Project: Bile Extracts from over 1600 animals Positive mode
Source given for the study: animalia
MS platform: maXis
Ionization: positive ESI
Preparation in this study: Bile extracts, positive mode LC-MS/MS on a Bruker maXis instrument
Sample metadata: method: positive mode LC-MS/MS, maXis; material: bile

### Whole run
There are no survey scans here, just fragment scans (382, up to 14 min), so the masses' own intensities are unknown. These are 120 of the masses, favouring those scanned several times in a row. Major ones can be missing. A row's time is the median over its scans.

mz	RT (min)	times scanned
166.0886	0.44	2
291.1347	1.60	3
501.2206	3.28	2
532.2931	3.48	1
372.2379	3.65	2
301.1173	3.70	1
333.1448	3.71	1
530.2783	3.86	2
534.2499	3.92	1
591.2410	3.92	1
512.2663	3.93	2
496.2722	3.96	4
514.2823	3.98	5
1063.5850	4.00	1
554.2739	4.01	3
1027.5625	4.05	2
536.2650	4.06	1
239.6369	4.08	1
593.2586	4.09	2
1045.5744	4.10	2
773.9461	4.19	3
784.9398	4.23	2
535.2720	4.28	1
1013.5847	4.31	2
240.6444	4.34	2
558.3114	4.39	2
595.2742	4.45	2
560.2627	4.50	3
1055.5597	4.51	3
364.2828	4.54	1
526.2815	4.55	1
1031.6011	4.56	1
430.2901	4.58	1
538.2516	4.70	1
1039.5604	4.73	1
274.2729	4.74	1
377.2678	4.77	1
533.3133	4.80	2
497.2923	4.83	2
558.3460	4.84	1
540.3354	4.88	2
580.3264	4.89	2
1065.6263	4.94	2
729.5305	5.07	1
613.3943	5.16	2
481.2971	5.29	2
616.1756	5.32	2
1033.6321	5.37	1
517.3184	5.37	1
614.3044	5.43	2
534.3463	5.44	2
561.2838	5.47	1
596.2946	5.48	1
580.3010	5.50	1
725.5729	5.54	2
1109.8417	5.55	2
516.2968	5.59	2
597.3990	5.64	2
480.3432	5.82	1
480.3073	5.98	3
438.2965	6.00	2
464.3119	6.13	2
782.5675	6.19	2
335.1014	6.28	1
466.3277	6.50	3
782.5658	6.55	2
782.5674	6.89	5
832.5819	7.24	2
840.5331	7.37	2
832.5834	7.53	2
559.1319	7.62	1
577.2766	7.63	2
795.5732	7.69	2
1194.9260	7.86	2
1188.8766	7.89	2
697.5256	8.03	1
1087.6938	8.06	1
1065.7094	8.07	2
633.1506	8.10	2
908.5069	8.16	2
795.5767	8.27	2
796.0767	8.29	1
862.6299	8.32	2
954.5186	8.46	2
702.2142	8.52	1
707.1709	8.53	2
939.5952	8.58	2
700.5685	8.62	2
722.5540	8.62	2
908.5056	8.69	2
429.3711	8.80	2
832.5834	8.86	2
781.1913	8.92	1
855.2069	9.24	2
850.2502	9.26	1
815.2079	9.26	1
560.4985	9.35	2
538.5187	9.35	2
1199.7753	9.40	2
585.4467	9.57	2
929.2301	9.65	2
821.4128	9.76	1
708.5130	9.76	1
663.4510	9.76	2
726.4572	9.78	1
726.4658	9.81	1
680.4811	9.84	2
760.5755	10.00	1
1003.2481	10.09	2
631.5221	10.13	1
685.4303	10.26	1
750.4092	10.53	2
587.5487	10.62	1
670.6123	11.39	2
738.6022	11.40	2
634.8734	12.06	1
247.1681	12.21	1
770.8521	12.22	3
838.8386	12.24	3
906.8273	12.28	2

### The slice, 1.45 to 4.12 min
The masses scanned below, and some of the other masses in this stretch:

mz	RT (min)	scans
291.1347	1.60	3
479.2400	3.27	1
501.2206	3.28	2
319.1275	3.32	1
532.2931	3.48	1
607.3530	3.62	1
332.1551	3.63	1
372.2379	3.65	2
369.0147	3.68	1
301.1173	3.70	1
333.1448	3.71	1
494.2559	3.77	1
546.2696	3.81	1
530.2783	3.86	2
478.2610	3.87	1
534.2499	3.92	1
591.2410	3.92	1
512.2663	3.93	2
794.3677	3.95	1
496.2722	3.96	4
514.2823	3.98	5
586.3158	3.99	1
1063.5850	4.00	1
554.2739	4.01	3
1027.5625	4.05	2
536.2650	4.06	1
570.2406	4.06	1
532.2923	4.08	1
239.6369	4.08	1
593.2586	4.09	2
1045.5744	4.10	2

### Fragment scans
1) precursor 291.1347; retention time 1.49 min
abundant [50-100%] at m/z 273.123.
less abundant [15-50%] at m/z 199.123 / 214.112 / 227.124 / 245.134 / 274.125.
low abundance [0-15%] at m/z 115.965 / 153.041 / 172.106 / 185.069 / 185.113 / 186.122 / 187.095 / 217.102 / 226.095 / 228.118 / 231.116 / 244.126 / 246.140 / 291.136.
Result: Ion C15H19N2O4+, likely [M+H]+ of C15H18N2O4; structure open. A better scan would help confirm this. Estimated probability 0.74.
Peaks: 185.069: C11H9N2O+ loss of C4H10O3 | 187.095: C9H15O4+ loss of C6H4N2 | 199.123: C13H15N2+ loss of C2H4O4 | 273.123: C15H17N2O3+ loss of H2O | 291.136: C15H19N2O4+ (precursor)

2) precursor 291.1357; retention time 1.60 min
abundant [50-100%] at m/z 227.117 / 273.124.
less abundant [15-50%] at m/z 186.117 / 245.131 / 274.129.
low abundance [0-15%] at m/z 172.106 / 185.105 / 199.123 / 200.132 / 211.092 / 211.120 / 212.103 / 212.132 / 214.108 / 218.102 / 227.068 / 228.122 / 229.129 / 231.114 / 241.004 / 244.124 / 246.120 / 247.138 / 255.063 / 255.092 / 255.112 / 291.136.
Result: Ion C15H19N2O4+, likely [M+H]+ of C15H18N2O4; structure open. Estimated probability 0.91.
Peaks: 185.105: C12H13N2+ loss of C3H6O4 | 199.123: C13H15N2+ loss of C2H4O4 | 214.108: C10H16NO4+ loss of C5H3N | 227.068: C14H11O3+ | 227.117: C14H15N2O+ loss of CH2O2 + H2O | 255.112: C15H15N2O2+ loss of 2 H2O | 273.124: C15H17N2O3+ loss of H2O | 291.136: C15H19N2O4+ (precursor)

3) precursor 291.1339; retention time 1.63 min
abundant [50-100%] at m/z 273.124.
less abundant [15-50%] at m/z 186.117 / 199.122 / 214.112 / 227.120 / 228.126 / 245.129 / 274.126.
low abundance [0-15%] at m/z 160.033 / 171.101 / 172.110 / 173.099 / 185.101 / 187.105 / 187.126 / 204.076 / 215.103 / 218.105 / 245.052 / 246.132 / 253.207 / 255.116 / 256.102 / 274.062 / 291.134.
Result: Ion C15H19N2O4+, likely [M+H]+ of C15H18N2O4; structure open. A better scan would help confirm this. Estimated probability 0.80.
Peaks: 171.101: C9H15O3+ loss of C6H4N2O | 199.122: C13H15N2+ loss of C2H4O4 | 245.129: C14H17N2O2+ loss of CH2O2 | 273.124: C15H17N2O3+ loss of H2O | 291.134: C15H19N2O4+ (precursor)

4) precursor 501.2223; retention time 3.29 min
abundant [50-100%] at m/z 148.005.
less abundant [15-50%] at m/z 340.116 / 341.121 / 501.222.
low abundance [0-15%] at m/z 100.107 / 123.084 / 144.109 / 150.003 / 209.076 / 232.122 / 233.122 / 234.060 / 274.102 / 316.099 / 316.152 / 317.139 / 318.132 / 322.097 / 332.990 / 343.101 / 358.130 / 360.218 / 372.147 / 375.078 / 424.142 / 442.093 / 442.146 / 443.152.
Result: Tentative composition C26H38NaO6S+. Another ion of the same compound would help confirm this.

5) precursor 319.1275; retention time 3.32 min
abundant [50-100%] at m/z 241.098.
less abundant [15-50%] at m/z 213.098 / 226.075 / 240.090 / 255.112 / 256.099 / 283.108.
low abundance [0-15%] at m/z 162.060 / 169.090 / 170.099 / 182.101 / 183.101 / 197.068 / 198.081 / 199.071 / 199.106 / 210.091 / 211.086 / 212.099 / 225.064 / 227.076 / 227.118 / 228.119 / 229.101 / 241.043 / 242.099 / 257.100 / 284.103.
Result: Ion C16H19N2O5+, likely [M+H]+ of C16H18N2O5; structure open. Estimated probability 0.92.
Peaks: 210.091: C14H12NO+ loss of C2H7NO4 | 225.064: C13H9N2O2+ | 227.118: C14H15N2O+ loss of C2H4O4 | 241.098: C14H13N2O2+ loss of C2H6O3 | 255.112: C15H15N2O2+ loss of CH2O2 + H2O | 256.099: C15H14NO3+ loss of CH5NO2 | 283.108: C16H15N2O3+ loss of 2 H2O
Chance of each structure for C16H18N2O5 [M+H]+: C=CC1=C(C)C(O)(C=C2NC(=O)C(CCC(=O)O)=C2C)NC1=O: 0.09 | C=CC1=C(C)C(=O)NC1(O)C=C1NC(=O)C(CCC(=O)O)=C1C: 0.08 | C=CC1=C(C)C(=O)NC1=CC1(O)NC(=O)C(CCC(=O)O)=C1C: 0.05 | other: 0.78

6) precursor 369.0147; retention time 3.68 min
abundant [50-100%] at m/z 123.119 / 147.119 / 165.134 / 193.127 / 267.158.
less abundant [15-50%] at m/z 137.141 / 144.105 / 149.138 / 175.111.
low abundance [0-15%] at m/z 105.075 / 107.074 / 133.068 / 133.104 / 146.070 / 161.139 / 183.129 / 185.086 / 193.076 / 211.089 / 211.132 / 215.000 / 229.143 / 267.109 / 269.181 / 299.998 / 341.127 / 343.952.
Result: Small ions: 161.139 C6H17N4O+, 149.138 C5H17N4O+. Formula: undetermined. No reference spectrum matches.

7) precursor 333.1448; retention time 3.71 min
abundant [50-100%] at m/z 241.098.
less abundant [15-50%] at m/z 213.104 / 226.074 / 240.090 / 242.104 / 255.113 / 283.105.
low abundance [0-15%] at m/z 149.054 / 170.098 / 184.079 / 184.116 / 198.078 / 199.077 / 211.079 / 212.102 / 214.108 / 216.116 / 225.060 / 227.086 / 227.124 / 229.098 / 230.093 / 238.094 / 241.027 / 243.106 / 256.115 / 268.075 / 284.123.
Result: Ion C17H21N2O5+, likely [M+H]+ of C17H20N2O5; structure open. Estimated probability 0.91.
Peaks: 213.104: C13H13N2O+ loss of C4H8O4 | 229.098: C13H13N2O2+ loss of C4H8O3 | 241.098: C14H13N2O2+ loss of C3H8O3 | 255.113: C15H15N2O2+ loss of C2H6O3 | 283.105: C16H15N2O3+

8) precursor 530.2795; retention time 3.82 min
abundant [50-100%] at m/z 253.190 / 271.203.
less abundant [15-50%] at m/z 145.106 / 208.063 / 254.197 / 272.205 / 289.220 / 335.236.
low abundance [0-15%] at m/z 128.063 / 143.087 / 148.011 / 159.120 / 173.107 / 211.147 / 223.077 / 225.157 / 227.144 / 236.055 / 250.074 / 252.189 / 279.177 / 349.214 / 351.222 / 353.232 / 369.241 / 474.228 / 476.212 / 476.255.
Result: Ion C26H44NO8S+, likely [M+H]+ of C26H43NO8S; structure open. A better scan would help confirm this. Estimated probability 0.88.
Peaks: 143.087: C8H15S+ | 145.106: C8H17S+ | 159.120: C9H19S+ | 208.063: C7H14NO4S+ | 211.147: C16H19+ | 223.077: C12H15O2S+ | 236.055: C11H10NO5+ | 250.074: C9H16NO5S+ | 271.203: C19H27O+ | 289.220: C16H33O2S+ | 335.236: C24H31O+ | 349.214: C24H29O2+ | 369.241: C24H33O3+
Chance of each structure for C26H43NO8S [M+H]+: CC(C=CC(=O)NCCS(=O)(=O)O)C1CCC2C3C(O)C(O)C4CC(O)CCC4(C)C3CC(O)C12C: 0.18 | CC(CCC(=O)NCCS(=O)(=O)O)C1C(O)CC2C3C(O)CC4CC(=O)CCC4(C)C3CC(O)C21C (in silico): 0.06 | other: 0.76

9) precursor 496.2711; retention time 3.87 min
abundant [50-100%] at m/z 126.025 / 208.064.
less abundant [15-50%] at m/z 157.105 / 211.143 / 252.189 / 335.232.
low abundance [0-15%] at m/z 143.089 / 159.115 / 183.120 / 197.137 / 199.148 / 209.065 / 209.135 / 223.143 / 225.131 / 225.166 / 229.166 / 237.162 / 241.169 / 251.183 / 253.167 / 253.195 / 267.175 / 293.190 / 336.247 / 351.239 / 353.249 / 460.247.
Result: Ion formula C26H42NO6S+; adduct and structure open. Estimated probability 0.97.
Peaks: 143.089: C8H15S+ | 157.105: C9H17S+ | 159.115: C12H15+ | 183.120: C11H19S+ | 197.137: C12H21S+ | 199.148: C15H19+ | 208.064: C7H14NO4S+ | 209.135: C13H21S+ | 225.166: C14H25S+ | 237.162: C18H21+ | 253.195: C19H25+ | 267.175: C19H23O+ | 293.190: C18H29OS+ | 460.247: C26H38NO4S+ loss of 2 H2O
Chance of each structure: CC(CCC(=O)NCCS(=O)(=O)O)C1CCC2C3=CCC4CC(O)CCC4(C)C3=CC(O)C21C as [M+H]+ (in silico): 0.06 | CC(CCC(=O)NCCS(=O)(=O)O)C1C(O)CC2C3C(O)CC4CC(=O)CCC4(C)C3CCC21C as [M+H-H2O]+ (in silico): 0.04 | other: 0.90

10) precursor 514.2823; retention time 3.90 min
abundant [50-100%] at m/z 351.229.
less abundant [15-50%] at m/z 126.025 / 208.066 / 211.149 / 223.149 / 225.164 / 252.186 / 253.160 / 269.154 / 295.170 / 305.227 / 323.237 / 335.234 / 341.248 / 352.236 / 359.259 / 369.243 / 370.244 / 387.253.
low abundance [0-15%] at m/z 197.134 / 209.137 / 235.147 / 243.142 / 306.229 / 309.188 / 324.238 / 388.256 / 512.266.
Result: Ion C26H44NO7S+, likely [M+H]+ of C26H43NO7S; structure open. Estimated probability 0.70. Class: Steroids and steroid derivatives. A better scan would help confirm this.
Peaks: 223.149: C17H19+ | 225.164: C17H21+ | 235.147: C18H19+ | 243.142: C13H23O2S+ | 269.154: C18H21O2+ | 295.170: C17H27O2S+ | 335.234: C24H31O+ | 351.229: C24H31O2+ | 370.244: C20H36NO3S+ loss of C6H8O4
Chance of each structure for C26H43NO7S [M+H]+: 7-oxo-taurodeoxycholate, CC(CCC(=O)NCCS(=O)(=O)O)C1CCC2C3C(=O)CC4CC(O)CCC4(C)C3CC(O)C12C: 0.08 | CC(CCC(=O)NCCS(=O)(=O)O)C1CCC23C4C(CC(O)C12C)C1(C)CCC(O)CC1CC43O: 0.03 | CC(CCC(=O)NCCS(=O)(=O)O)C1CCC2C3C(O)CC4CC(=O)CCC4(C)C3CC(O)C12C: 0.03 | other: 0.86

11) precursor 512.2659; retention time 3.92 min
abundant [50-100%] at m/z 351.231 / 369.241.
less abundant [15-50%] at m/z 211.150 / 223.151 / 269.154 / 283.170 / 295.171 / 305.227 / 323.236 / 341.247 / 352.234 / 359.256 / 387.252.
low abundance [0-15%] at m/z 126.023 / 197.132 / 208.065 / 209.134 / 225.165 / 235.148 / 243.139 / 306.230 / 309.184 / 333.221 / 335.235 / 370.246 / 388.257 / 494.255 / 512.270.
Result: Level 3: related to the [M+H]+ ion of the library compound, CC(CCC(=O)NCCS(=O)(=O)O)C1CCC2C3C(=O)CC4CC(=O)CCC4(C)C3CC(=O)C12C, with +H2 (+2.0157 Da). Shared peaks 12, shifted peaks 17. Formula C26H41NO7S, [M+H]+. The formula is firmer than the structure.
Peaks: 126.023: C2H8NO3S+ | 197.132: C15H17+ | 209.134: C13H21S+ | 211.150: C13H23S+ | 235.148: C18H19+ | 323.236: C23H31O+ | 351.231: C24H31O2+ | 369.241: C24H33O3+ | 494.255: C26H40NO6S+ loss of H2O | 512.270: C26H42NO7S+ (precursor)

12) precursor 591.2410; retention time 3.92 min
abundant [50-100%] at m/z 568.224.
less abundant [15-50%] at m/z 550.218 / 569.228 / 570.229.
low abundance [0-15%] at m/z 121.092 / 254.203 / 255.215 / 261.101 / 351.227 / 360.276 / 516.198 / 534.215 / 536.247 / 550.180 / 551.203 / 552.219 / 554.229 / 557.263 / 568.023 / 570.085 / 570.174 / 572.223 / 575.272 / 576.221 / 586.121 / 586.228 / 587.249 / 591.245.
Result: Tentative composition C29H44KO8S+. Another ion of the same compound would help confirm this. Much of the strong signal is not assigned to this ion.

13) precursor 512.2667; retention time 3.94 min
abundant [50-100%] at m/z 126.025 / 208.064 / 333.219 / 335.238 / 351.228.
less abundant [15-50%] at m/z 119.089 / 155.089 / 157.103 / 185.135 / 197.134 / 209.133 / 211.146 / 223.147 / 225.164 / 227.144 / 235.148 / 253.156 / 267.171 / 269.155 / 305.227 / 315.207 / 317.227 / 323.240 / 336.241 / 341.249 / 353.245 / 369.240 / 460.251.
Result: Ion formula C26H42NO7S+; adduct and structure open. Estimated probability 0.97.
Peaks: 119.089: C6H15S+ | 155.089: C9H15S+ | 157.103: C9H17S+ | 185.135: C11H21S+ | 197.134: C12H21S+ | 208.064: C7H14NO4S+ | 209.133: C16H17+ | 211.146: C16H19+ | 223.147: C17H19+ | 225.164: C17H21+ | 235.148: C18H19+ | 253.156: C18H21O+ | 333.219: C24H29O+ | 351.228: C24H31O2+ | 353.245: C24H33O2+ | 369.240: C24H33O3+

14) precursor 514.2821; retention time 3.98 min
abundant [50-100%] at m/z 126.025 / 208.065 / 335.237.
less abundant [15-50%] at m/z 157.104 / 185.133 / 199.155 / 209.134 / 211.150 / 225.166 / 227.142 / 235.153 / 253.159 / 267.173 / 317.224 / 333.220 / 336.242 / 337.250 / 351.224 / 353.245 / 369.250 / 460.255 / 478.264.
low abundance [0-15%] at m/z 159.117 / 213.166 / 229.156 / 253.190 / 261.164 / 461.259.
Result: Ion C26H44NO7S+, likely [M+H]+ of C26H43NO7S; structure open. Estimated probability 0.90. Class: Steroids and steroid derivatives.
Peaks: 157.104: C9H17S+ | 159.117: C12H15+ | 185.133: C14H17+ | 208.065: C7H14NO4S+ | 213.166: C13H25S+ | 225.166: C14H25S+ | 227.142: C16H19O+ | 229.156: C16H21O+ | 267.173: C19H23O+ | 317.224: C24H29+ | 333.220: C24H29O+ | 337.250: C24H33O+ | 353.245: C24H33O2+ | 460.255: C26H38NO4S+ loss of 3 H2O | 478.264: C26H40NO5S+ loss of 2 H2O
Chance of each structure for C26H43NO7S [M+H]+: 7-oxo-taurodeoxycholate, CC(CCC(=O)NCCS(=O)(=O)O)C1CCC2C3C(=O)CC4CC(O)CCC4(C)C3CC(O)C12C: 0.49 | CC(CCC(=O)NCCS(=O)(=O)O)C1CCC23C4C(CC(O)C12C)C1(C)CCC(O)CC1CC43O: 0.03 | other: 0.48

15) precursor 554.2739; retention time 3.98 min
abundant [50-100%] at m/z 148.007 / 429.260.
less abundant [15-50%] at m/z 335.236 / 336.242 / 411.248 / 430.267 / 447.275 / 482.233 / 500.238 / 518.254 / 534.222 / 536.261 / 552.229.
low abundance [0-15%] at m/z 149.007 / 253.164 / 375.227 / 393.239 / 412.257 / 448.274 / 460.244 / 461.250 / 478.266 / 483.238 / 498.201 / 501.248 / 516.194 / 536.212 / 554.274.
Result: Level 3: related to the [M+Na]+ ion of a known compound, CC(CCC(=O)NCCS(=O)(=O)O)C1C(O)CC2C3C(O)CC4CC(O)CCC4(C)C3CCC21C, with +O (+15.9949 Da). 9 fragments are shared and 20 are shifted. So [M+Na]+ of C26H45NO8S. The formula is firmer than the structure.
Peaks: 148.007: C4H6NO3S+ | 448.274: C22H42NO6S+ loss of C4H3NaO2 | 536.261: C26H43NNaO7S+ loss of H2O | 554.274: C26H45NNaO8S+ (precursor)

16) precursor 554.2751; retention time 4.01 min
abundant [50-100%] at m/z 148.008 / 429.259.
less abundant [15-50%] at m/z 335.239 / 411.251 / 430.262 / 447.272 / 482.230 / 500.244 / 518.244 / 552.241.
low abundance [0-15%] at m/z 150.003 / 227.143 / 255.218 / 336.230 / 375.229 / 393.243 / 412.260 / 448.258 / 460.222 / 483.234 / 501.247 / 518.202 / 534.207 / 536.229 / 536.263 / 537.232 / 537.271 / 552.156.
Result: Ion C26H45NNaO8S+, likely [M+Na]+ of C26H45NO8S; structure open. Estimated probability 0.94.
Peaks: 148.008: C4H6NO3S+ | 150.003: C3H4NO6+ | 429.259: C24H38NaO5+ loss of C2H7NO3S | 536.263: C26H43NNaO7S+ loss of H2O

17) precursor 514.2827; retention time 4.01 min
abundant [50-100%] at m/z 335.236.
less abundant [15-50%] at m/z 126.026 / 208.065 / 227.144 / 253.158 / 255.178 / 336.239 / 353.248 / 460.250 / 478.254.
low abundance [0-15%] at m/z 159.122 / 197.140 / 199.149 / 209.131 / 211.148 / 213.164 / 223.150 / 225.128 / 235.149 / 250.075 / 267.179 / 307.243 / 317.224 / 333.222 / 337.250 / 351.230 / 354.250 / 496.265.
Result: Comes out with scan 15, and the two masses fit one molecule, C26H45NO8S, as [M+Na]+ there and [M+H-H2O]+ here. So this ion is probably C26H44NO7S+.
Peaks: 208.065: C7H14NO4S+ | 209.131: C16H17+ | 211.148: C16H19+ | 213.164: C16H21+ | 223.150: C14H23S+ | 227.144: C16H19O+ | 250.075: C9H16NO5S+ | 253.158: C18H21O+ | 255.178: C15H27OS+ | 317.224: C24H29+ | 335.236: C24H31O+ | 337.250: C24H33O+ | 351.230: C24H31O2+ | 460.250: C26H38NO4S+ loss of 3 H2O

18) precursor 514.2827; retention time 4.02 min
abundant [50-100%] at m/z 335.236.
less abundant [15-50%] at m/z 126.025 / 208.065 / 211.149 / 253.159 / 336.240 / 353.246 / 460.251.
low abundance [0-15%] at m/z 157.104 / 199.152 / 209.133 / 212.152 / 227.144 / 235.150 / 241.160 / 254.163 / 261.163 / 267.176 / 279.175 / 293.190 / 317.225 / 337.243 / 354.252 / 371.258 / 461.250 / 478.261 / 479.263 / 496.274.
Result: Comes out with scan 15, and the two masses fit one molecule, C26H45NO8S, as [M+Na]+ there and [M+H-H2O]+ here. That would make the ion C26H44NO7S+.
Peaks: 208.065: C7H14NO4S+ | 209.133: C16H17+ | 261.163: C20H21+ | 317.225: C24H29+ | 335.236: C24H31O+ | 353.246: C24H33O2+ | 460.251: C26H38NO4S+ loss of 3 H2O | 478.261: C26H40NO5S+ loss of 2 H2O | 496.274: C26H42NO6S+ loss of H2O

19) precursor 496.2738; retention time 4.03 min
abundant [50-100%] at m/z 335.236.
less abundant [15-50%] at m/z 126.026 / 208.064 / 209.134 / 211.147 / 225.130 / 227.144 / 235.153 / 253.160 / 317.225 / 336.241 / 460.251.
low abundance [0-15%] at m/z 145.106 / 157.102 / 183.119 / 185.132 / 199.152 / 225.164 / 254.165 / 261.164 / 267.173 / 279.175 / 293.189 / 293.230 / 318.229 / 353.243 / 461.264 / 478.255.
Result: Elutes with scan 10, and together they fit one molecule, C26H43NO7S, as [M+H]+ there and [M+H-H2O]+ here. [M+H-H2O]+ of C26H43NO7S; a weak lead is 7-oxo-taurodeoxycholate, CC(CCC(=O)NCCS(=O)(=O)O)C1CCC2C3C(=O)CC4CC(O)CCC4(C)C3CC(O)C12C or something close to it. Estimated probability 0.52.
Peaks: 157.102: C12H13+ | 183.119: C11H19S+ | 185.132: C14H17+ | 199.152: C12H23S+ | 208.064: C7H14NO4S+ | 211.147: C16H19+ | 225.130: C13H21OS+ | 225.164: C17H21+ | 267.173: C19H23O+ | 279.175: C17H27OS+ | 317.225: C24H29+ | 335.236: C24H31O+ | 460.251: C26H38NO4S+ loss of 2 H2O
Chance of each structure: 7-oxo-taurodeoxycholate, CC(CCC(=O)NCCS(=O)(=O)O)C1CCC2C3C(=O)CC4CC(O)CCC4(C)C3CC(O)C12C as [M+H-H2O]+: 0.28 | CC(CCC(=O)NCCS(=O)(=O)O)C1CCC2C3=CCC4CC(O)CCC4(C)C3CC(=O)C21C as [M+H]+ (in silico): 0.09 | other: 0.63

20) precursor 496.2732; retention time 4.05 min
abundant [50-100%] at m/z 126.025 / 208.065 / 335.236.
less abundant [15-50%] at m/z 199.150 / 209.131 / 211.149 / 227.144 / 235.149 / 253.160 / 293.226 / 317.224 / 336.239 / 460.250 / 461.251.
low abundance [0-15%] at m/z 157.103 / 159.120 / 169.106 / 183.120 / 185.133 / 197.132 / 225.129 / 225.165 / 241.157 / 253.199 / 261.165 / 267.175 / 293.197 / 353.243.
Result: Appears at about the same time as scan 10, and the two masses fit one molecule, C26H43NO7S, as [M+H]+ there and [M+H-H2O]+ here. The ion is then C26H42NO6S+.
Peaks: 157.103: C9H17S+ | 159.120: C9H19S+ | 183.120: C11H19S+ | 185.133: C14H17+ | 197.132: C15H17+ | 199.150: C12H23S+ | 208.065: C7H14NO4S+ | 209.131: C16H17+ | 241.157: C17H21O+ | 253.199: C16H29S+ | 293.197: C14H29O6+ | 293.226: C22H29+ | 317.224: C24H29+ | 460.250: C26H38NO4S+ loss of 2 H2O
Chance of each structure for C26H41NO6S [M+H]+: CC(CCC(=O)NCCS(=O)(=O)O)C1CCC2C3C(O)CC4=CC(=O)CCC4(C)C3CCC12C: 0.16 | CC(CCC(=O)NCCS(=O)(=O)O)C1CCC2C3CCC4CC(=O)CCC4(C)C3=CC(O)C12C (in silico): 0.04 | other: 0.80

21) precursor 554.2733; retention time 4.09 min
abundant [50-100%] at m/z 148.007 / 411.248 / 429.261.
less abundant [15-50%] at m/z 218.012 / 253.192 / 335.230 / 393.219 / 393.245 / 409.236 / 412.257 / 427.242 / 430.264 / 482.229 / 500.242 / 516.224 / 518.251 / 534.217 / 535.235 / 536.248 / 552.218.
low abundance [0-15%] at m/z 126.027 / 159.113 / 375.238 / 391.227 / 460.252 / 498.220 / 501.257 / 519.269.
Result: Ion C26H45NNaO8S+, likely [M+Na]+ of C26H45NO8S; structure open. Estimated probability 0.91.
Peaks: 148.007: C4H6NO3S+ | 218.012: C7H8NO5S+

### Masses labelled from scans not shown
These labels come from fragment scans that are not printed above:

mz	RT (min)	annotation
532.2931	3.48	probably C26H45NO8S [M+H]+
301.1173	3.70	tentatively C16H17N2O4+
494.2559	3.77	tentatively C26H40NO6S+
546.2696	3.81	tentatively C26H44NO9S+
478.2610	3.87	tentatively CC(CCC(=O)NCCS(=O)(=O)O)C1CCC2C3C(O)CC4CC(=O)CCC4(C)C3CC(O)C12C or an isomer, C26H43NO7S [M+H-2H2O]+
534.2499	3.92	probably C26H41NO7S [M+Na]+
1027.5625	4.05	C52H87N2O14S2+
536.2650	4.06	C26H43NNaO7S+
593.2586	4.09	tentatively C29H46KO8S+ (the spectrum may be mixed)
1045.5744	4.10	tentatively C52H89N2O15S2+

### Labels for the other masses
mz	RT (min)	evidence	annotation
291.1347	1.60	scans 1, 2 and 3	probably C15H18N2O4 [M+H]+
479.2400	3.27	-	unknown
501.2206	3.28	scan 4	tentatively C26H38NaO6S+
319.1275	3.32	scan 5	probably C16H18N2O5 [M+H]+
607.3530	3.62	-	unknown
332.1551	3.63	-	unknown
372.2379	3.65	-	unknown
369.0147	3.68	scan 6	unknown
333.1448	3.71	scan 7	probably C17H20N2O5 [M+H]+
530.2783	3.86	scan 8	probably C26H43NO8S [M+H]+
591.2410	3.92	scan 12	tentatively C29H44KO8S+ (the spectrum may be mixed)
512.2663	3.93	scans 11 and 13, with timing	probably [M+H]+ of the molecule that gives 534.2499 (C26H41NO7S)
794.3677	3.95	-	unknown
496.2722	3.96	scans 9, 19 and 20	tentatively 7-oxo-taurodeoxycholate or an isomer, C26H43NO7S [M+H-H2O]+
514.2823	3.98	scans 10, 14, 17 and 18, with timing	probably [M+H]+ of the molecule that gives 496.2722 (tentatively 7-oxo-taurodeoxycholate or an isomer)
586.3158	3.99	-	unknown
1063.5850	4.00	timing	probably [2M+H]+ of the molecule that gives 554.2739 (C26H45NO8S)
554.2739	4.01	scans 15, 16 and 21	probably C26H45NO8S [M+Na]+
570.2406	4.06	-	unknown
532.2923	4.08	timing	probably [M+H]+ of the molecule that gives 554.2739 (C26H45NO8S)
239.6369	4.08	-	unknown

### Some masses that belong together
- At 3.92 min, 2 masses probably come from one molecule, C26H41NO7S: 534.2499 [M+Na]+ and 512.2663 [M+H]+.
- At 3.96 min, 2 masses probably come from one molecule, tentatively 7-oxo-taurodeoxycholate or an isomer (C26H43NO7S): 496.2722 [M+H-H2O]+ and 514.2823 [M+H]+.
- At 4.01 min, 3 masses probably come from one molecule, C26H45NO8S: 554.2739 [M+Na]+, 532.2923 [M+H]+ and 1063.5850 [2M+H]+.